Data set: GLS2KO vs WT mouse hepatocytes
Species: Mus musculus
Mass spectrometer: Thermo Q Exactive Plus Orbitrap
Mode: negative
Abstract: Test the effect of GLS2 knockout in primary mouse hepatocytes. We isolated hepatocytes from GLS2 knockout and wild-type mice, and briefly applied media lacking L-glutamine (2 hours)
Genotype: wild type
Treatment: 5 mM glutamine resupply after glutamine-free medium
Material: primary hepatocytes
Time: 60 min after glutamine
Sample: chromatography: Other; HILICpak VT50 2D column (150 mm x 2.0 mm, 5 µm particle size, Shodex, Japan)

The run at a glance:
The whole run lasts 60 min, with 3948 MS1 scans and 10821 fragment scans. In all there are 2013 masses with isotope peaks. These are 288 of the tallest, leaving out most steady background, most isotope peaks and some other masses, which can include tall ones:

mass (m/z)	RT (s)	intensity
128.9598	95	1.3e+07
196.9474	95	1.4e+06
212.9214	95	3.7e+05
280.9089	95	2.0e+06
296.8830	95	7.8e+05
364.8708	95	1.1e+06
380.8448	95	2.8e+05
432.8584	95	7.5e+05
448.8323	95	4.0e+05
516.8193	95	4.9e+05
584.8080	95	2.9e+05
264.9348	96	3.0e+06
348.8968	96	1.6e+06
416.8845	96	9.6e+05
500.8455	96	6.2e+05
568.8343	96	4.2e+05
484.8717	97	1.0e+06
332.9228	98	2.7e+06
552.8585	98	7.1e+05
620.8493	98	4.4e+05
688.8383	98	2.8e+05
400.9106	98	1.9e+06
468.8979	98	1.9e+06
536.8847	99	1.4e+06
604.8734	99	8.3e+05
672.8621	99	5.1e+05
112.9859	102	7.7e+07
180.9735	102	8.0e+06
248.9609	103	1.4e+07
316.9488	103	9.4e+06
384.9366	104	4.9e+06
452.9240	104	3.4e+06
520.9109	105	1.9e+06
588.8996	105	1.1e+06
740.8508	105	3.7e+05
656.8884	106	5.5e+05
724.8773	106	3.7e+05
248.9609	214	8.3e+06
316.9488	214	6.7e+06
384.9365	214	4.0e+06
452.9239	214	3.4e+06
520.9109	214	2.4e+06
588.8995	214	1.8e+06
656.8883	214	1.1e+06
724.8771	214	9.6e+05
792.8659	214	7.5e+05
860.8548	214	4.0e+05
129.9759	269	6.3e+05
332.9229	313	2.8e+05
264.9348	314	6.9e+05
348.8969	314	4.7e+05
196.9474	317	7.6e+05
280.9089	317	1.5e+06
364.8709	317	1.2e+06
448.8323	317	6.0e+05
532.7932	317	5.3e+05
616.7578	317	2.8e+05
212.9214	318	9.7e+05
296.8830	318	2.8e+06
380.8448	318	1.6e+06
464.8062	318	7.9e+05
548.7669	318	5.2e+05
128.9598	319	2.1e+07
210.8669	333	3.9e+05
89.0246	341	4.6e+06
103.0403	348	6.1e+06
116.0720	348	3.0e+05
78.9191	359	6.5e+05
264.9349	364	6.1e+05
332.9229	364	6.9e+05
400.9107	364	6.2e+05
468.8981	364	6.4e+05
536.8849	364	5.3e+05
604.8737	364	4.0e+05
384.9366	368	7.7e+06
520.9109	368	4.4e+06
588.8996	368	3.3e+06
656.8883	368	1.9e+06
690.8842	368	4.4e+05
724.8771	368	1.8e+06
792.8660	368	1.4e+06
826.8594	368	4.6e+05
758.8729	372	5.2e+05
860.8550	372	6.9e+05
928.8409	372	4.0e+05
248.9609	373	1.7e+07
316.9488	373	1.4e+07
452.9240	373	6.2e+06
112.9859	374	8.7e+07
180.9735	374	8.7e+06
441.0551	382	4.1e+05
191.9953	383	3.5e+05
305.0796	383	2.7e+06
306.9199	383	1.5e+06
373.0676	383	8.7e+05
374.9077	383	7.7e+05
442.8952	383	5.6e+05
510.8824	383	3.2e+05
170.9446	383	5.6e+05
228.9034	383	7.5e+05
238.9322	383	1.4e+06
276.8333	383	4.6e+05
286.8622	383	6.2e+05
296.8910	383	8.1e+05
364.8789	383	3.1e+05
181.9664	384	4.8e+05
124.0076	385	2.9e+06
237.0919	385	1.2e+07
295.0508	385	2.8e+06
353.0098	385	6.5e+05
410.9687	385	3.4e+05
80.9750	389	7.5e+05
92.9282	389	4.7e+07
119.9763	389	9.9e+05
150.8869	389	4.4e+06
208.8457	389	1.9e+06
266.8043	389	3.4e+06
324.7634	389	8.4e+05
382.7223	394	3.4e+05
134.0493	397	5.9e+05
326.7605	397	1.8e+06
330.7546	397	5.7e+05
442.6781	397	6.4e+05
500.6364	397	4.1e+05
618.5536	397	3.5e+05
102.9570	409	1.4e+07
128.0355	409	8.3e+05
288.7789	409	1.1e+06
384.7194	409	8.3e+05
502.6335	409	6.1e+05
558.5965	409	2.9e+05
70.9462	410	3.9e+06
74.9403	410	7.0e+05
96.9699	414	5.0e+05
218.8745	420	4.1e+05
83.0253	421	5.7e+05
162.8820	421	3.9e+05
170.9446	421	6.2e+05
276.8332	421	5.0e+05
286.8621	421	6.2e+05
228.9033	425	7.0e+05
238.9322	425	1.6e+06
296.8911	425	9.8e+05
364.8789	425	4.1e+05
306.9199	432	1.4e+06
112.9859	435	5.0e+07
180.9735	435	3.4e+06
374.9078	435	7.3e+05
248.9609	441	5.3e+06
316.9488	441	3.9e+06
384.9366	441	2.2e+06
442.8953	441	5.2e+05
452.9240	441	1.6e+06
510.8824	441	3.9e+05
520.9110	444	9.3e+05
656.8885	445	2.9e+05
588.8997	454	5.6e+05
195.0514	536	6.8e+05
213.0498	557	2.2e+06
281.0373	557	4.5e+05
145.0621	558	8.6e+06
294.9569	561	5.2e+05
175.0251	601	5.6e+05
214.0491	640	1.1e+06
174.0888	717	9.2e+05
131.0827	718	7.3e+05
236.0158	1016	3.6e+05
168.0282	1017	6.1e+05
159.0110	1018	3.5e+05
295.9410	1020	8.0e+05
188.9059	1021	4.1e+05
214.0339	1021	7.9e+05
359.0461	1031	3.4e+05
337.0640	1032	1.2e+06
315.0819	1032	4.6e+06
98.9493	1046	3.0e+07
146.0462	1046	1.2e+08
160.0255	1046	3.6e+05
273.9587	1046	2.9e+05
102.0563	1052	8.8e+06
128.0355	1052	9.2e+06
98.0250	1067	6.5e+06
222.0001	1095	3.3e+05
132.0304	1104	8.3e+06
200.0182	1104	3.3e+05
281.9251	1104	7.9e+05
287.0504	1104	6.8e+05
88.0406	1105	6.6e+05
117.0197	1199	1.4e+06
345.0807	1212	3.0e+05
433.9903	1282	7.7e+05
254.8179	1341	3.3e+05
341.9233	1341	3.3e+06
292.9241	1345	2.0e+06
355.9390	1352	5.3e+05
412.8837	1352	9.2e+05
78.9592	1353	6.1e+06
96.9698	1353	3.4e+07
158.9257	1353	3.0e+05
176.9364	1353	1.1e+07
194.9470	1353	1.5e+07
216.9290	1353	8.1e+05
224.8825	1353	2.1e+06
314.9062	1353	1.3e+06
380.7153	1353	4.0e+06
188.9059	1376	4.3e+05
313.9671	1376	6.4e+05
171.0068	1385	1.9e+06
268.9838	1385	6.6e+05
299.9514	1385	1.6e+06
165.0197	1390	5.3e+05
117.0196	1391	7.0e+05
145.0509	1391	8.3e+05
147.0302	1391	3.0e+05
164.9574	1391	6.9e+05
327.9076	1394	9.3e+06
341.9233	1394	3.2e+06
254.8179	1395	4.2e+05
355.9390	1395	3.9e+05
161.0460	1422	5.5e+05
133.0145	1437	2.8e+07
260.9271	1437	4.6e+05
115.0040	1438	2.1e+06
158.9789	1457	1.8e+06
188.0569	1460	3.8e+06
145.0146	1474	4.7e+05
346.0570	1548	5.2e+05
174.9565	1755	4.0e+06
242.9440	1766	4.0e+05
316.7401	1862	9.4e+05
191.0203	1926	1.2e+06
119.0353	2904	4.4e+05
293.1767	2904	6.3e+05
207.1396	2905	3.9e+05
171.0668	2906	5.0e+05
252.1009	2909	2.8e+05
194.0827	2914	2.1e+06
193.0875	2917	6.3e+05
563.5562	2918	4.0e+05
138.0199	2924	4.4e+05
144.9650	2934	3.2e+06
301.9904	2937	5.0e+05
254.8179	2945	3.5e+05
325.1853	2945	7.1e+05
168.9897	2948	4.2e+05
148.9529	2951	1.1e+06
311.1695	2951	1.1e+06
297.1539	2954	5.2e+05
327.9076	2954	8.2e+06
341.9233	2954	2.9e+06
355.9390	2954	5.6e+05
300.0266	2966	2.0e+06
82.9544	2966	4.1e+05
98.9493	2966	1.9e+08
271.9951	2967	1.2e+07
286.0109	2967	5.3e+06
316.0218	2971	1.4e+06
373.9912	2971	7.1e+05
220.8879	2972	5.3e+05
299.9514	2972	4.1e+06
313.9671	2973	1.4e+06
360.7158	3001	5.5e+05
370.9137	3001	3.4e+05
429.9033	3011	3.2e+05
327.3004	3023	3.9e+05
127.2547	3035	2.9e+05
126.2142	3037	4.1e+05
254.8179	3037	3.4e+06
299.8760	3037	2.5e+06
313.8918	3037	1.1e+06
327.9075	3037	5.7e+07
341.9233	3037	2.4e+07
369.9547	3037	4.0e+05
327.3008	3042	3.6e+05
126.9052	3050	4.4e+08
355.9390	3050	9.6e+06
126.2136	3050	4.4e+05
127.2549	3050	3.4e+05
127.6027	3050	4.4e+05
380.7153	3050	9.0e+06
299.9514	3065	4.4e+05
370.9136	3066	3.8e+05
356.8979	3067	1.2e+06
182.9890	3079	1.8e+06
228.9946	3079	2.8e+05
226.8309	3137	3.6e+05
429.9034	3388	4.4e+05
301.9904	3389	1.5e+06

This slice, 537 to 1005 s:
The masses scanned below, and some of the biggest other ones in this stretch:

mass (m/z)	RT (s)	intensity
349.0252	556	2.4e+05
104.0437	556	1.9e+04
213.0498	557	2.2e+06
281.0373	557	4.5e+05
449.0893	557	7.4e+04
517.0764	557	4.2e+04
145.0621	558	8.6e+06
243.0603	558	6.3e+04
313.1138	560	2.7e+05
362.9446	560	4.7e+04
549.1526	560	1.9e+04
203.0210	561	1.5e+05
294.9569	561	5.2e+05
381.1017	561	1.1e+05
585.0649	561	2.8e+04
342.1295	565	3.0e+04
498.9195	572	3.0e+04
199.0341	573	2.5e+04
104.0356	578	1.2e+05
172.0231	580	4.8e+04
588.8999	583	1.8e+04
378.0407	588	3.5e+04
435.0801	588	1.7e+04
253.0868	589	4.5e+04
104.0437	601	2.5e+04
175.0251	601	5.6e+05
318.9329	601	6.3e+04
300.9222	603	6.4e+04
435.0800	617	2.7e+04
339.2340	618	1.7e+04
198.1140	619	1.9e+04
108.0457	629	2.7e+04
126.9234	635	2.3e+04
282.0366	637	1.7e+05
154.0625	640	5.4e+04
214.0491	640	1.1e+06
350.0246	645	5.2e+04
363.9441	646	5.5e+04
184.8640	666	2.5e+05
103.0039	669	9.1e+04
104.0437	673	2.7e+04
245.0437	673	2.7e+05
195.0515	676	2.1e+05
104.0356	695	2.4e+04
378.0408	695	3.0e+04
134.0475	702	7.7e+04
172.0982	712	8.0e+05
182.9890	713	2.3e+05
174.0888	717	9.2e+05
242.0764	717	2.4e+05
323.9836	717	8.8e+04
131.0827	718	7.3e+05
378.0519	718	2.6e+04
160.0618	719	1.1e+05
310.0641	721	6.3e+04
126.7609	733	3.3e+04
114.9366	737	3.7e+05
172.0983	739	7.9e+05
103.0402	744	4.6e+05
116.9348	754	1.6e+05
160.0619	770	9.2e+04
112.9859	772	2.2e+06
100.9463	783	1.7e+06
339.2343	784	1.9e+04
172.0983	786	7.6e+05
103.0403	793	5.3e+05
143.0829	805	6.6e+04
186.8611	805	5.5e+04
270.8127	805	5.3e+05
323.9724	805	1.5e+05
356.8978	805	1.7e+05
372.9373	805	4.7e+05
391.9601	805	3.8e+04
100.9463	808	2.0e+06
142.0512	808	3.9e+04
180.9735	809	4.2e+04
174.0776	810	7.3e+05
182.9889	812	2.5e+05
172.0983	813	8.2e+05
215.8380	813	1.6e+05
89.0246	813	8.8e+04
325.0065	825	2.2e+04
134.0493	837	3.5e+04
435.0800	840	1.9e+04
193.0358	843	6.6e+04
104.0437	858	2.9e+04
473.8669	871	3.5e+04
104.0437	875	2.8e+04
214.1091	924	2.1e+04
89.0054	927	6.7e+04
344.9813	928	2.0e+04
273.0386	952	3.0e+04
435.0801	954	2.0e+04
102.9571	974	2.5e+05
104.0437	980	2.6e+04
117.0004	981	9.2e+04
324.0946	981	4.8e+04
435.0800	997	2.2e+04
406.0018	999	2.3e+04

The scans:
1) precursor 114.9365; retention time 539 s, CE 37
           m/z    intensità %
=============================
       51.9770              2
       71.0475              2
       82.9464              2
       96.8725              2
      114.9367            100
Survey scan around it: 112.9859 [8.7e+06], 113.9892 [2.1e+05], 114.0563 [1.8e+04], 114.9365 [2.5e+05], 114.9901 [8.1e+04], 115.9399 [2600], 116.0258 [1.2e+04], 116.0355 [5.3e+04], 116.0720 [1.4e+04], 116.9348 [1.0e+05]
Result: Likely inorganic or metal-containing ion.

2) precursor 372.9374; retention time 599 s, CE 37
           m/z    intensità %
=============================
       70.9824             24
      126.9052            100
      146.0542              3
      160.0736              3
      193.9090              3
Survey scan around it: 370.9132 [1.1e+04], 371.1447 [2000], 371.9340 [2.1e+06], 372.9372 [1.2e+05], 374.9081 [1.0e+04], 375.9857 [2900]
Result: Likely inorganic or metal-containing ion.

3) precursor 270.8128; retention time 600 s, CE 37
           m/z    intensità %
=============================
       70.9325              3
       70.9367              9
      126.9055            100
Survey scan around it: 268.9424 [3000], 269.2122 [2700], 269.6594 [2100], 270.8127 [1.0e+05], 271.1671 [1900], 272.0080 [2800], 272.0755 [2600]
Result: Likely inorganic or metal-containing ion.

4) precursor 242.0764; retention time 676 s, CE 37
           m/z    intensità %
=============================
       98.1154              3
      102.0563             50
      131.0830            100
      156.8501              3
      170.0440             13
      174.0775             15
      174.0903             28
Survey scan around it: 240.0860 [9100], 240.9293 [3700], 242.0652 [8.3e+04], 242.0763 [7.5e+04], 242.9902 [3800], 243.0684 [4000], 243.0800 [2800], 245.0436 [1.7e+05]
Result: C7H13N3NaO5-; most likely C6H13N3O3 as [M-H+HCOONa]-. No structure assigned. Another ion of the same compound would help confirm this.
Fragment ions:
  102.0563: C4H8NO2- loss of C3H5N2NaO3
  131.0830: C5H11N2O2- loss of C2H2NNaO3
  170.0440: C5H9NNaO4- loss of C2H4N2O
  174.0775: C7H12NO4- loss of HN2NaO

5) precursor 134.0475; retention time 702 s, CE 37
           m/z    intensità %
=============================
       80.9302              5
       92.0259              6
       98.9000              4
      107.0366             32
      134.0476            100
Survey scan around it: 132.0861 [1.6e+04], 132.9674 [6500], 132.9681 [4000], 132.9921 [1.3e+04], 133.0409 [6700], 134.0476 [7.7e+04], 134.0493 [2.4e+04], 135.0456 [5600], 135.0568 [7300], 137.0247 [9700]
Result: Ion formula C5H4N5-; adduct and structure open.
Fragment ions:
  92.0259: C4H2N3- loss of CH2N2
  107.0366: C4H3N4- loss of HCN
  134.0476: C5H4N5- precursor

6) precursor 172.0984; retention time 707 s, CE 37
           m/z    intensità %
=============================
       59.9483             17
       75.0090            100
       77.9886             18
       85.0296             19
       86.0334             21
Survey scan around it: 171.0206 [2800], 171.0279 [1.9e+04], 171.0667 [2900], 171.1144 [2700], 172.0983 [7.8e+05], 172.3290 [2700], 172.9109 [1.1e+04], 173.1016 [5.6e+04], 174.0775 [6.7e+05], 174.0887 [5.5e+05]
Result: C8H14NO3-; most likely C8H15NO3 as [M-H]-. No structure assigned.
Fragment ions:
  75.0090: C2H3O3- loss of C6H11N
  85.0296: C4H5O2- loss of C4H9NO

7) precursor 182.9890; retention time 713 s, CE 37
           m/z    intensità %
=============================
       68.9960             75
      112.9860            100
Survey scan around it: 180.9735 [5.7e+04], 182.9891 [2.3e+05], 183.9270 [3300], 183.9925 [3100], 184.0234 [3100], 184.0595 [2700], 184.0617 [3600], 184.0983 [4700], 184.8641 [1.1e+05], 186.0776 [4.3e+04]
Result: Ion formula C3HF6O2-; adduct and structure open.
Fragment ions:
  68.9960: CF3- loss of C2HF3O2
  112.9860: C2F3O2- loss of CHF3

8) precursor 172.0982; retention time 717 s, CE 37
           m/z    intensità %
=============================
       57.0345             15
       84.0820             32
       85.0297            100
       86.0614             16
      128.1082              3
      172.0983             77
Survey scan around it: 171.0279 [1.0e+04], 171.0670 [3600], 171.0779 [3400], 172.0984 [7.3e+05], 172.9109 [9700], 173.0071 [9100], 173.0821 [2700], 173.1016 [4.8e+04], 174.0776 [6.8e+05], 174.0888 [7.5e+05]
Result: C8H14NO3-; most likely C8H15NO3 as [M-H]-. No structure assigned.
Possible structures for C8H15NO3 [M-H]- (probability):
  CC(C)(C(=O)O)N1CCOCC1 (33%)
  none of these (67%)
Fragment ions:
  57.0345: C3H5O- loss of C5H9NO2
  84.0820: C5H10N- loss of C3H4O3
  85.0297: C4H5O2- loss of C4H9NO
  86.0614: C4H8NO- loss of C4H6O2
  172.0983: C8H14NO3- precursor

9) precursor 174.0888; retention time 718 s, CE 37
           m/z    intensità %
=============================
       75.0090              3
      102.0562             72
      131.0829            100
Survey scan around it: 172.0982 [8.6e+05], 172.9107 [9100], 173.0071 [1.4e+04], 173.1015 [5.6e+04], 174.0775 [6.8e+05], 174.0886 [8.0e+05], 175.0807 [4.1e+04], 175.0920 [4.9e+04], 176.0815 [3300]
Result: This mass peaks at the same time as that of scan 4, and together they fit one molecule, C6H13N3O3, as [M-H+HCOONa]- there and [M-H]- here. So this ion is probably C6H12N3O3-.
Possible structures for C6H13N3O3 [M-H]- (probability):
  Citrulline, NC(=O)NCCCC(N)C(=O)O (22%)
  none of these (78%)
Fragment ions:
  102.0562: C4H8NO2- loss of C2H4N2O
  131.0829: C5H11N2O2- loss of HNCO

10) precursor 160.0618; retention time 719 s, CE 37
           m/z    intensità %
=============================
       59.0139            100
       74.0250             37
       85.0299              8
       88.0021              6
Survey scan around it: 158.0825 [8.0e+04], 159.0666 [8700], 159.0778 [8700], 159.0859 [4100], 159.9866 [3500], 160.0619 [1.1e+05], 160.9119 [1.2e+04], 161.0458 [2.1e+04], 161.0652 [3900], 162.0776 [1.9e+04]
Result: Ion formula C6H10NO4-; adduct and structure open.
Fragment ions:
  59.0139: C2H3O2- loss of C4H7NO2
  74.0250: C2H4NO2- loss of C4H6O2
  85.0299: C4H5O2- loss of C2H5NO2

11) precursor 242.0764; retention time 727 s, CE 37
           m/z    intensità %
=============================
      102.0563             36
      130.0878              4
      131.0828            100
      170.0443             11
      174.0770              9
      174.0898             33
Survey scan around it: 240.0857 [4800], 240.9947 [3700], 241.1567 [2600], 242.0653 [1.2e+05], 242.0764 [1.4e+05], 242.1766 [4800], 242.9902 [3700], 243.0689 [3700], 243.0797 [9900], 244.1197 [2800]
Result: Ion formula probably C7H13N3NaO5-. Another ion of the same compound would help confirm this.
Fragment ions:
  102.0563: C4H8NO2- loss of C3H5N2NaO3
  131.0828: C5H11N2O2- loss of C2H2NNaO3
  170.0443: C5H9NNaO4- loss of C2H4N2O
  174.0770: C7H12NO4- loss of HN2NaO
  174.0898: C6H12N3O3- loss of CHNaO2

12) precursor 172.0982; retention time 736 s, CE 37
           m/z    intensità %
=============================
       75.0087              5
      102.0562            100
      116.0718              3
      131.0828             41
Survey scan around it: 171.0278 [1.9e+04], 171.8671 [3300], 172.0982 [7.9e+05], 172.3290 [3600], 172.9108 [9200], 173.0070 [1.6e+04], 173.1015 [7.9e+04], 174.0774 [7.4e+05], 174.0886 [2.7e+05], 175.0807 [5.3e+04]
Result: C8H14NO3-; most likely C8H15NO3 as [M-H]-. No structure assigned.
Fragment ions:
  75.0087: C2H3O3- loss of C6H11N
  102.0562: C4H8NO2- loss of C4H6O

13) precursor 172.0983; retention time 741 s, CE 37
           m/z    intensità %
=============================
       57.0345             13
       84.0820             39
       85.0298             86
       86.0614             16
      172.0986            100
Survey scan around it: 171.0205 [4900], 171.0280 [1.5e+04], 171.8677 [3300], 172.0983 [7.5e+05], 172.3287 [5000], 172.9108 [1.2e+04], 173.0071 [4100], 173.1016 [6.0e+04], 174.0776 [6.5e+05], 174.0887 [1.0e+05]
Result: C8H14NO3-; most likely C8H15NO3 as [M-H]-. No structure assigned.
Possible structures for C8H15NO3 [M-H]- (probability):
  CC(C)(C(=O)O)N1CCOCC1 (33%)
  none of these (67%)
Fragment ions:
  57.0345: C3H5O- loss of C5H9NO2
  84.0820: C5H10N- loss of C3H4O3
  85.0298: C4H5O2- loss of C4H9NO
  86.0614: C4H8NO- loss of C4H6O2
  172.0986: C8H14NO3- precursor

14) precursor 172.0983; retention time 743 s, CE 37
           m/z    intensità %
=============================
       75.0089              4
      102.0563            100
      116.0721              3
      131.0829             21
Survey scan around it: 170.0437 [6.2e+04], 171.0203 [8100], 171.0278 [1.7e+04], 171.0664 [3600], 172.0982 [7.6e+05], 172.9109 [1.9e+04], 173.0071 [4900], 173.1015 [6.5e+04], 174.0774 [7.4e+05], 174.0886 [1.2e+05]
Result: C8H14NO3-; most likely C8H15NO3 as [M-H]-. No structure assigned. Likely class: Carboxylic acids and derivatives.
Fragment ions:
  75.0089: C2H3O3- loss of C6H11N
  102.0563: C4H8NO2- loss of C4H6O

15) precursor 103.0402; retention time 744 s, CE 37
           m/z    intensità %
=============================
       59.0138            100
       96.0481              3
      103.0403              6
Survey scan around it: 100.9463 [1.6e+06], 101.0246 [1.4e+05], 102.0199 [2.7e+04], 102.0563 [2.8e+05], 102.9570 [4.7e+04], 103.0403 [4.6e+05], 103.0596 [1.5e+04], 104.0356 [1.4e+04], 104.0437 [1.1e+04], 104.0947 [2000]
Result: Ion formula C4H7O3-; adduct and structure open.
Fragment ions:
  59.0138: C2H3O2- loss of C2H4O
  103.0403: C4H7O3- precursor

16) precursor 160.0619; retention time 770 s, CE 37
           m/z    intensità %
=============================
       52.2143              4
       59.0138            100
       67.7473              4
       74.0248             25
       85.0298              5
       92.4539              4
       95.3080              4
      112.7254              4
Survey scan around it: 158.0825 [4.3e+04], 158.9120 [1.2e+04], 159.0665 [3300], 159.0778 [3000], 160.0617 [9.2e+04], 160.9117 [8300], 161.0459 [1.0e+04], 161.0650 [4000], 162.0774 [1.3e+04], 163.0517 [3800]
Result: Ion formula C6H10NO4-; adduct and structure open.
Fragment ions:
  59.0138: C2H3O2- loss of C4H7NO2
  74.0248: C2H4NO2- loss of C4H6O2
  85.0298: C4H5O2- loss of C2H5NO2

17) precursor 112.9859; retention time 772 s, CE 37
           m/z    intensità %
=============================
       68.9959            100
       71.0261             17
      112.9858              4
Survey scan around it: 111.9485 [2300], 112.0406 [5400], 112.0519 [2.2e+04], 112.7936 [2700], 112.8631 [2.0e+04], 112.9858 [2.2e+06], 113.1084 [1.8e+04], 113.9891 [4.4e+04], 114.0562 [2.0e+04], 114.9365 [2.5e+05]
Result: C2F3O2-; most likely C2HF3O2 as [M-H]-. No structure assigned.
Possible structures for C2HF3O2 [M-H]- (probability):
  Trifluoroacetic acid, O=C(O)C(F)(F)F (29%)
  2,2-difluoro-2-hydroxyacetyl fluoride, O=C(F)C(O)(F)F (5%)
  none of these (66%)
Fragment ions:
  68.9959: CF3- loss of CO2
  112.9858: C2F3O2- precursor

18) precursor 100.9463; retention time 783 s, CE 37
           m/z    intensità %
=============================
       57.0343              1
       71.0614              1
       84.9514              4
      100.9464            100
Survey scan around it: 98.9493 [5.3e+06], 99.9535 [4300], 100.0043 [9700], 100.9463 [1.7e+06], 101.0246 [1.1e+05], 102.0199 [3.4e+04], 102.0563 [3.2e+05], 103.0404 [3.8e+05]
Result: Likely inorganic or metal-containing ion.

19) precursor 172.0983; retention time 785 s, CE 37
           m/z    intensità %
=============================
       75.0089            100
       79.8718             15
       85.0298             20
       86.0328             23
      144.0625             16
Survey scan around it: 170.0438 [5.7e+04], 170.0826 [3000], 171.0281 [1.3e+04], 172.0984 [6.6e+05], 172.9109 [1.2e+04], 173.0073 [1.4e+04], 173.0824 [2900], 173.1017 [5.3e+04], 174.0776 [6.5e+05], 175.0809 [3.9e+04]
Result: C8H14NO3-; most likely C8H15NO3 as [M-H]-. No structure assigned.
Fragment ions:
  75.0089: C2H3O3- loss of C6H11N
  85.0298: C4H5O2- loss of C4H9NO

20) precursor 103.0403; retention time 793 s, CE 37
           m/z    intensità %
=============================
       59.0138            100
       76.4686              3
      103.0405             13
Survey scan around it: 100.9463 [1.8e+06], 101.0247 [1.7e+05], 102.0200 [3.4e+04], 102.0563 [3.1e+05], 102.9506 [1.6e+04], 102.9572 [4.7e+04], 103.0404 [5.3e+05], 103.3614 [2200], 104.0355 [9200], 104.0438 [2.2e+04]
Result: Ion formula C4H7O3-; adduct and structure open. A better scan would help confirm this.
Fragment ions:
  59.0138: C2H3O2- loss of C2H4O
  103.0405: C4H7O3- precursor

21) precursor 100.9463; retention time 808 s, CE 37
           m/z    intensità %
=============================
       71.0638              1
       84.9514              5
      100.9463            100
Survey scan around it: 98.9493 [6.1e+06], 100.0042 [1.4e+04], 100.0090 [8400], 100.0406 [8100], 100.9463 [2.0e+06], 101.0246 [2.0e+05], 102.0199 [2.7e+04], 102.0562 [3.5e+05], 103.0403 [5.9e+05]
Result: Likely inorganic or metal-containing ion.

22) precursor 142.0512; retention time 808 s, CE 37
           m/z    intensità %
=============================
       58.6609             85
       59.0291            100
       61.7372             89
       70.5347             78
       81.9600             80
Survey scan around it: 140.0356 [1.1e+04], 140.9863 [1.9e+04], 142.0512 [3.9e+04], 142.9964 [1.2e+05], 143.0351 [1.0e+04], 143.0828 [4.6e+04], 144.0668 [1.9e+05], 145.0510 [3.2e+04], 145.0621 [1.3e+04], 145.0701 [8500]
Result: Ion formula probably C6H8NO3-. Another ion of the same compound would help confirm this. Much of the strong signal is not assigned to this ion.

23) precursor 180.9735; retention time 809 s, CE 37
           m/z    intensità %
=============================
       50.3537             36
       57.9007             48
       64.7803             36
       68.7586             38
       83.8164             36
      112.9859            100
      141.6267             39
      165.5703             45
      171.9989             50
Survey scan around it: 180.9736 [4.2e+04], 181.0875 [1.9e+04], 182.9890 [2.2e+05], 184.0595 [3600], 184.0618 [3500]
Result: Probably not a sample metabolite as such: salt cluster ion, C3HO4F3Na-. A better scan would help confirm this.

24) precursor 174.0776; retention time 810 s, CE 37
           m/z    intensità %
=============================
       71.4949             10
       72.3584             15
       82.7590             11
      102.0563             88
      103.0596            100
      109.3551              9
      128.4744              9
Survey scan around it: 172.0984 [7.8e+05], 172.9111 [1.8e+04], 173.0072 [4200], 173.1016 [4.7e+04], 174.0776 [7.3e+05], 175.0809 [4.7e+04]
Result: C7H12NO4-; most likely C7H13NO4 as [M-H]-. No structure assigned. Much of the strong signal is not assigned to this ion.

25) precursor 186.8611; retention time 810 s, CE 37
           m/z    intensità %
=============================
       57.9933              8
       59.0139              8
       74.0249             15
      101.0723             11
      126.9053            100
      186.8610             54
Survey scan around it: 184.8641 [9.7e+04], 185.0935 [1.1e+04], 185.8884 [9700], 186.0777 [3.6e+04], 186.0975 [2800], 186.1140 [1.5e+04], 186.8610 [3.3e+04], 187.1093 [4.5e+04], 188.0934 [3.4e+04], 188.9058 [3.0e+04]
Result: No confident formula. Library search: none. The spectrum may be mixed.

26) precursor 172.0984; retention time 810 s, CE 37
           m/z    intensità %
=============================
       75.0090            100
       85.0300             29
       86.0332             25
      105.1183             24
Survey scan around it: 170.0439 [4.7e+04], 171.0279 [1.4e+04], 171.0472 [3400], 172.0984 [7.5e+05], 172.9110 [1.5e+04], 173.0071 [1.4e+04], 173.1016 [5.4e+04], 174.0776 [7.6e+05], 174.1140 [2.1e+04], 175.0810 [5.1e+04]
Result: C8H14NO3-; most likely C8H15NO3 as [M-H]-. No structure assigned.
Fragment ions:
  75.0090: C2H3O3- loss of C6H11N
  85.0300: C4H5O2- loss of C4H9NO

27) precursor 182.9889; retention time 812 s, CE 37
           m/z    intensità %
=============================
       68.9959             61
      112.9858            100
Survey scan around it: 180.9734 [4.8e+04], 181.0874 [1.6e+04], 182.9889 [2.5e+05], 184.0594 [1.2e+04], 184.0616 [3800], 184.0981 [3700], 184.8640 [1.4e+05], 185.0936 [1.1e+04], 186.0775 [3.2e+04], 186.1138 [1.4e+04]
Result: Ion formula C3HF6O2-; adduct and structure open.
Fragment ions:
  68.9959: CF3- loss of C2HF3O2
  112.9858: C2F3O2- loss of CHF3

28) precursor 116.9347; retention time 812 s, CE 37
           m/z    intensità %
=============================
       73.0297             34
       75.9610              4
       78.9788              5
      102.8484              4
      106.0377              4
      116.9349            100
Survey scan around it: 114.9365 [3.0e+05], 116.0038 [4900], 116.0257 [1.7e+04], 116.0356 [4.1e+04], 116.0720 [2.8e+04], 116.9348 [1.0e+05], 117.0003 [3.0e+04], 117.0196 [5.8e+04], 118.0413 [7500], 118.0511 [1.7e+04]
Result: Ion formula probably C3H2Br-. The spectrum may be mixed.

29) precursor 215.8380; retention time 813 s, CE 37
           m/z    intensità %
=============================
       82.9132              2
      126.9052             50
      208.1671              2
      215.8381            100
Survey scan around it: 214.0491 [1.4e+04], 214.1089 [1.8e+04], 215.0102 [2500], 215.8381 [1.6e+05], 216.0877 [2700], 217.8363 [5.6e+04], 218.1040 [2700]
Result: Likely inorganic or metal-containing ion.

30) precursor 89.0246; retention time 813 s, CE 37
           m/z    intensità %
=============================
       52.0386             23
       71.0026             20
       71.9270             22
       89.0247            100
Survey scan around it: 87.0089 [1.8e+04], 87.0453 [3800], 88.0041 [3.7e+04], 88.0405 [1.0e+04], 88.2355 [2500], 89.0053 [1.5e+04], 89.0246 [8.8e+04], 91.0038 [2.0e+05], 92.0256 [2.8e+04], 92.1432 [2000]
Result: Ion formula C3H5O3-; adduct and structure open.

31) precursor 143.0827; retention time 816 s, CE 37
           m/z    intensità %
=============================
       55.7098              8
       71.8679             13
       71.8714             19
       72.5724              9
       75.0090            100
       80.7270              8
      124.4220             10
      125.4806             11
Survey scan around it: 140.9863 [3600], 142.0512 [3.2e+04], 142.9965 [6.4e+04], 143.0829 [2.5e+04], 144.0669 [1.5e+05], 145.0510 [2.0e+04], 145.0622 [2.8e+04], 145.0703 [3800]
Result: Ion formula probably C6H11N2O2-. A better scan would help confirm this. Much of the strong signal is not assigned to this ion. The spectrum may be mixed.

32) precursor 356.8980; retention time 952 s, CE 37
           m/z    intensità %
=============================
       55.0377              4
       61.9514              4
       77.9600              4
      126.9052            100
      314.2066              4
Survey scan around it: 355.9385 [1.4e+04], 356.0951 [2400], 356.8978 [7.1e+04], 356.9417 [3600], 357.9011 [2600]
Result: Likely inorganic or metal-containing ion.

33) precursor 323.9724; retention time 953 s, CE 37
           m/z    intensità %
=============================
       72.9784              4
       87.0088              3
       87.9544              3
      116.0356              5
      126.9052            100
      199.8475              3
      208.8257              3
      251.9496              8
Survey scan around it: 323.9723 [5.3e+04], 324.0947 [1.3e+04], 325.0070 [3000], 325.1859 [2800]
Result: Likely inorganic or metal-containing ion.

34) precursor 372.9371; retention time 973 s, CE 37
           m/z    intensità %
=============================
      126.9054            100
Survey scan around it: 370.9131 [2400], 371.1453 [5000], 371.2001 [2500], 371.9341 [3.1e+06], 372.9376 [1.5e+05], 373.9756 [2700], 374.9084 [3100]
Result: Likely inorganic or metal-containing ion.

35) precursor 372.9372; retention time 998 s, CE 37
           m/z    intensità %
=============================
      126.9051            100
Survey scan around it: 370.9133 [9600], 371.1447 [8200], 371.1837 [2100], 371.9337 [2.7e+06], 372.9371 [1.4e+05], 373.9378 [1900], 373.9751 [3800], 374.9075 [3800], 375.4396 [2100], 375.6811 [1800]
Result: Likely inorganic or metal-containing ion.

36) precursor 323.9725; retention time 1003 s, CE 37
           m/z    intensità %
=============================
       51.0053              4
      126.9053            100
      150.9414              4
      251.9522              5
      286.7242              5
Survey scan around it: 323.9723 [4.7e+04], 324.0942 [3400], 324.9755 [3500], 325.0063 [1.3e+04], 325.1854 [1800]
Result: Likely inorganic or metal-containing ion.

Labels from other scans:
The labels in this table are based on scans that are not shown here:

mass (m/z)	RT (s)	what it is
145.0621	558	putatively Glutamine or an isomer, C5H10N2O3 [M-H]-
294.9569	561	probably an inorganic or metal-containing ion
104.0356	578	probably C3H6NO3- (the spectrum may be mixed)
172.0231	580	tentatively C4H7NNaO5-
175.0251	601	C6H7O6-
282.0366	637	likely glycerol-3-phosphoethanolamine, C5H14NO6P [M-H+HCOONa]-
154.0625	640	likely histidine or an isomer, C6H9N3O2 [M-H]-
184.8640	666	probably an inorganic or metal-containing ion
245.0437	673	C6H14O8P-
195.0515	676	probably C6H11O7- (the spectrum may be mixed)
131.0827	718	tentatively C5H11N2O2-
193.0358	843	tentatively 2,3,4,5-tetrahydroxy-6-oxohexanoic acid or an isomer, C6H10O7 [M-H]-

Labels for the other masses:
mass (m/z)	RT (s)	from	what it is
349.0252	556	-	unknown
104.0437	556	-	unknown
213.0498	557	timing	probably [M-H+HCOONa]- of the molecule that gives 145.0621 (putatively Glutamine or an isomer)
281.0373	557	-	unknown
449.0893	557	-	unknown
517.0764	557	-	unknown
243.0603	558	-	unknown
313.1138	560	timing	probably [2M+Na-2H]- of the molecule that gives 145.0621 (putatively Glutamine or an isomer)
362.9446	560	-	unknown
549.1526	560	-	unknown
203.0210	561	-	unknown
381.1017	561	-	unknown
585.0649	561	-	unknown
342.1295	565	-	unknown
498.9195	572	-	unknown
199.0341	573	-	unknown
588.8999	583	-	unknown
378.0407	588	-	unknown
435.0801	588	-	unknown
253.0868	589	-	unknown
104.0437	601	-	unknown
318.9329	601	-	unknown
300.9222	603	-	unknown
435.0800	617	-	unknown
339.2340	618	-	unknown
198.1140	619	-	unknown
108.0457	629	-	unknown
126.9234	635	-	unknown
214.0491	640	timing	probably [M-H]- of the molecule that gives 282.0366 (likely glycerol-3-phosphoethanolamine)
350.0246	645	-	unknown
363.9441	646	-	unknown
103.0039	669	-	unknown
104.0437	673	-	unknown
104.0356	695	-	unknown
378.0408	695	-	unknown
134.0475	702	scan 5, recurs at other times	C5H4N5- (perhaps background, or a peak's tail)
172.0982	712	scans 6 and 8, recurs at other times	probably C8H15NO3 [M-H]- (perhaps background, or a peak's tail)
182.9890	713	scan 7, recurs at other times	C3HF6O2- (perhaps background, or a peak's tail)
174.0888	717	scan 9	probably C6H13N3O3 [M-H]-
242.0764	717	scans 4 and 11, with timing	probably [M-H+HCOONa]- of the molecule that gives 174.0888 (C6H13N3O3)
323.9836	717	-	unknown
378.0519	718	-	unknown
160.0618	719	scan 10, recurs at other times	C6H10NO4- (perhaps background, or a peak's tail)
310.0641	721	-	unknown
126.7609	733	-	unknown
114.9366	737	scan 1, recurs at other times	probably an inorganic or metal-containing ion (perhaps background, or a peak's tail)
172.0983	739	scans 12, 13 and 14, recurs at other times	probably C8H15NO3 [M-H]- (perhaps background, or a peak's tail)
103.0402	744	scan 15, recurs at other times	C4H7O3- (perhaps background, or a peak's tail)
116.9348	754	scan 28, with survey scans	probably an isotope peak of 114.9366, and not the ion that its scan alone suggests
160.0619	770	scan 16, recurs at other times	C6H10NO4- (perhaps background, or a peak's tail)
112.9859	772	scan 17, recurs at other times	probably C2HF3O2 [M-H]- (perhaps background, or a peak's tail)
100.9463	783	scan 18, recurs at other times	probably an inorganic or metal-containing ion (perhaps background, or a peak's tail)
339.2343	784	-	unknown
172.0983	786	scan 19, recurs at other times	probably C8H15NO3 [M-H]- (perhaps background, or a peak's tail)
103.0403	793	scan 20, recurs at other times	probably C4H7O3- (perhaps background, or a peak's tail)
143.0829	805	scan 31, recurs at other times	tentatively C6H11N2O2- (the spectrum may be mixed) (perhaps background, or a peak's tail)
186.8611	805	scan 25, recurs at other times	unknown (perhaps background, or a peak's tail)
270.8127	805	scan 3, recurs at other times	probably an inorganic or metal-containing ion (perhaps background, or a peak's tail)
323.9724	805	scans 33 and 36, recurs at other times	probably an inorganic or metal-containing ion (perhaps background, or a peak's tail)
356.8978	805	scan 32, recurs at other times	probably an inorganic or metal-containing ion (perhaps background, or a peak's tail)
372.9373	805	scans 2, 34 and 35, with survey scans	probably an isotope peak of 371.9340
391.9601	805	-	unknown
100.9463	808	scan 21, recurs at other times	probably an inorganic or metal-containing ion (perhaps background, or a peak's tail)
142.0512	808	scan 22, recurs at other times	tentatively C6H8NO3- (the spectrum may be mixed) (perhaps background, or a peak's tail)
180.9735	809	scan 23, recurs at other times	probably a salt cluster ion (perhaps background, or a peak's tail)
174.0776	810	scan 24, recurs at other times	probably C7H13NO4 [M-H]- (the spectrum may be mixed) (perhaps background, or a peak's tail)
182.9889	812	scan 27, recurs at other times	C3HF6O2- (perhaps background, or a peak's tail)
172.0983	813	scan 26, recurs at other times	probably C8H15NO3 [M-H]- (perhaps background, or a peak's tail)
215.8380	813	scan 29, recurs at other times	probably an inorganic or metal-containing ion (perhaps background, or a peak's tail)
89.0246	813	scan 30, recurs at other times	probably C3H5O3- (perhaps background, or a peak's tail)
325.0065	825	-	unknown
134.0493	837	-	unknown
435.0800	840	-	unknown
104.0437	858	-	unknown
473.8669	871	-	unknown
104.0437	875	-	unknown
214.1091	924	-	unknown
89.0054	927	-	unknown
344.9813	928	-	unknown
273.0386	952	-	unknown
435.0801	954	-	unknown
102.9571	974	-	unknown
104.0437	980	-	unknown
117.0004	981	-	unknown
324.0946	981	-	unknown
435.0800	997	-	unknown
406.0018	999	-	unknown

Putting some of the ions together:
- At 558 s, 3 masses probably come from one molecule, putatively Glutamine or an isomer (C5H10N2O3): 145.0621 [M-H]-, 213.0498 [M-H+HCOONa]- and 313.1138 [2M+Na-2H]-.
- At 637 s, 2 masses probably come from one molecule, likely glycerol-3-phosphoethanolamine (C5H14NO6P): 282.0366 [M-H+HCOONa]- and 214.0491 [M-H]-.
- At 717 s, 2 masses probably come from one molecule, C6H13N3O3: 174.0888 [M-H]- and 242.0764 [M-H+HCOONa]-.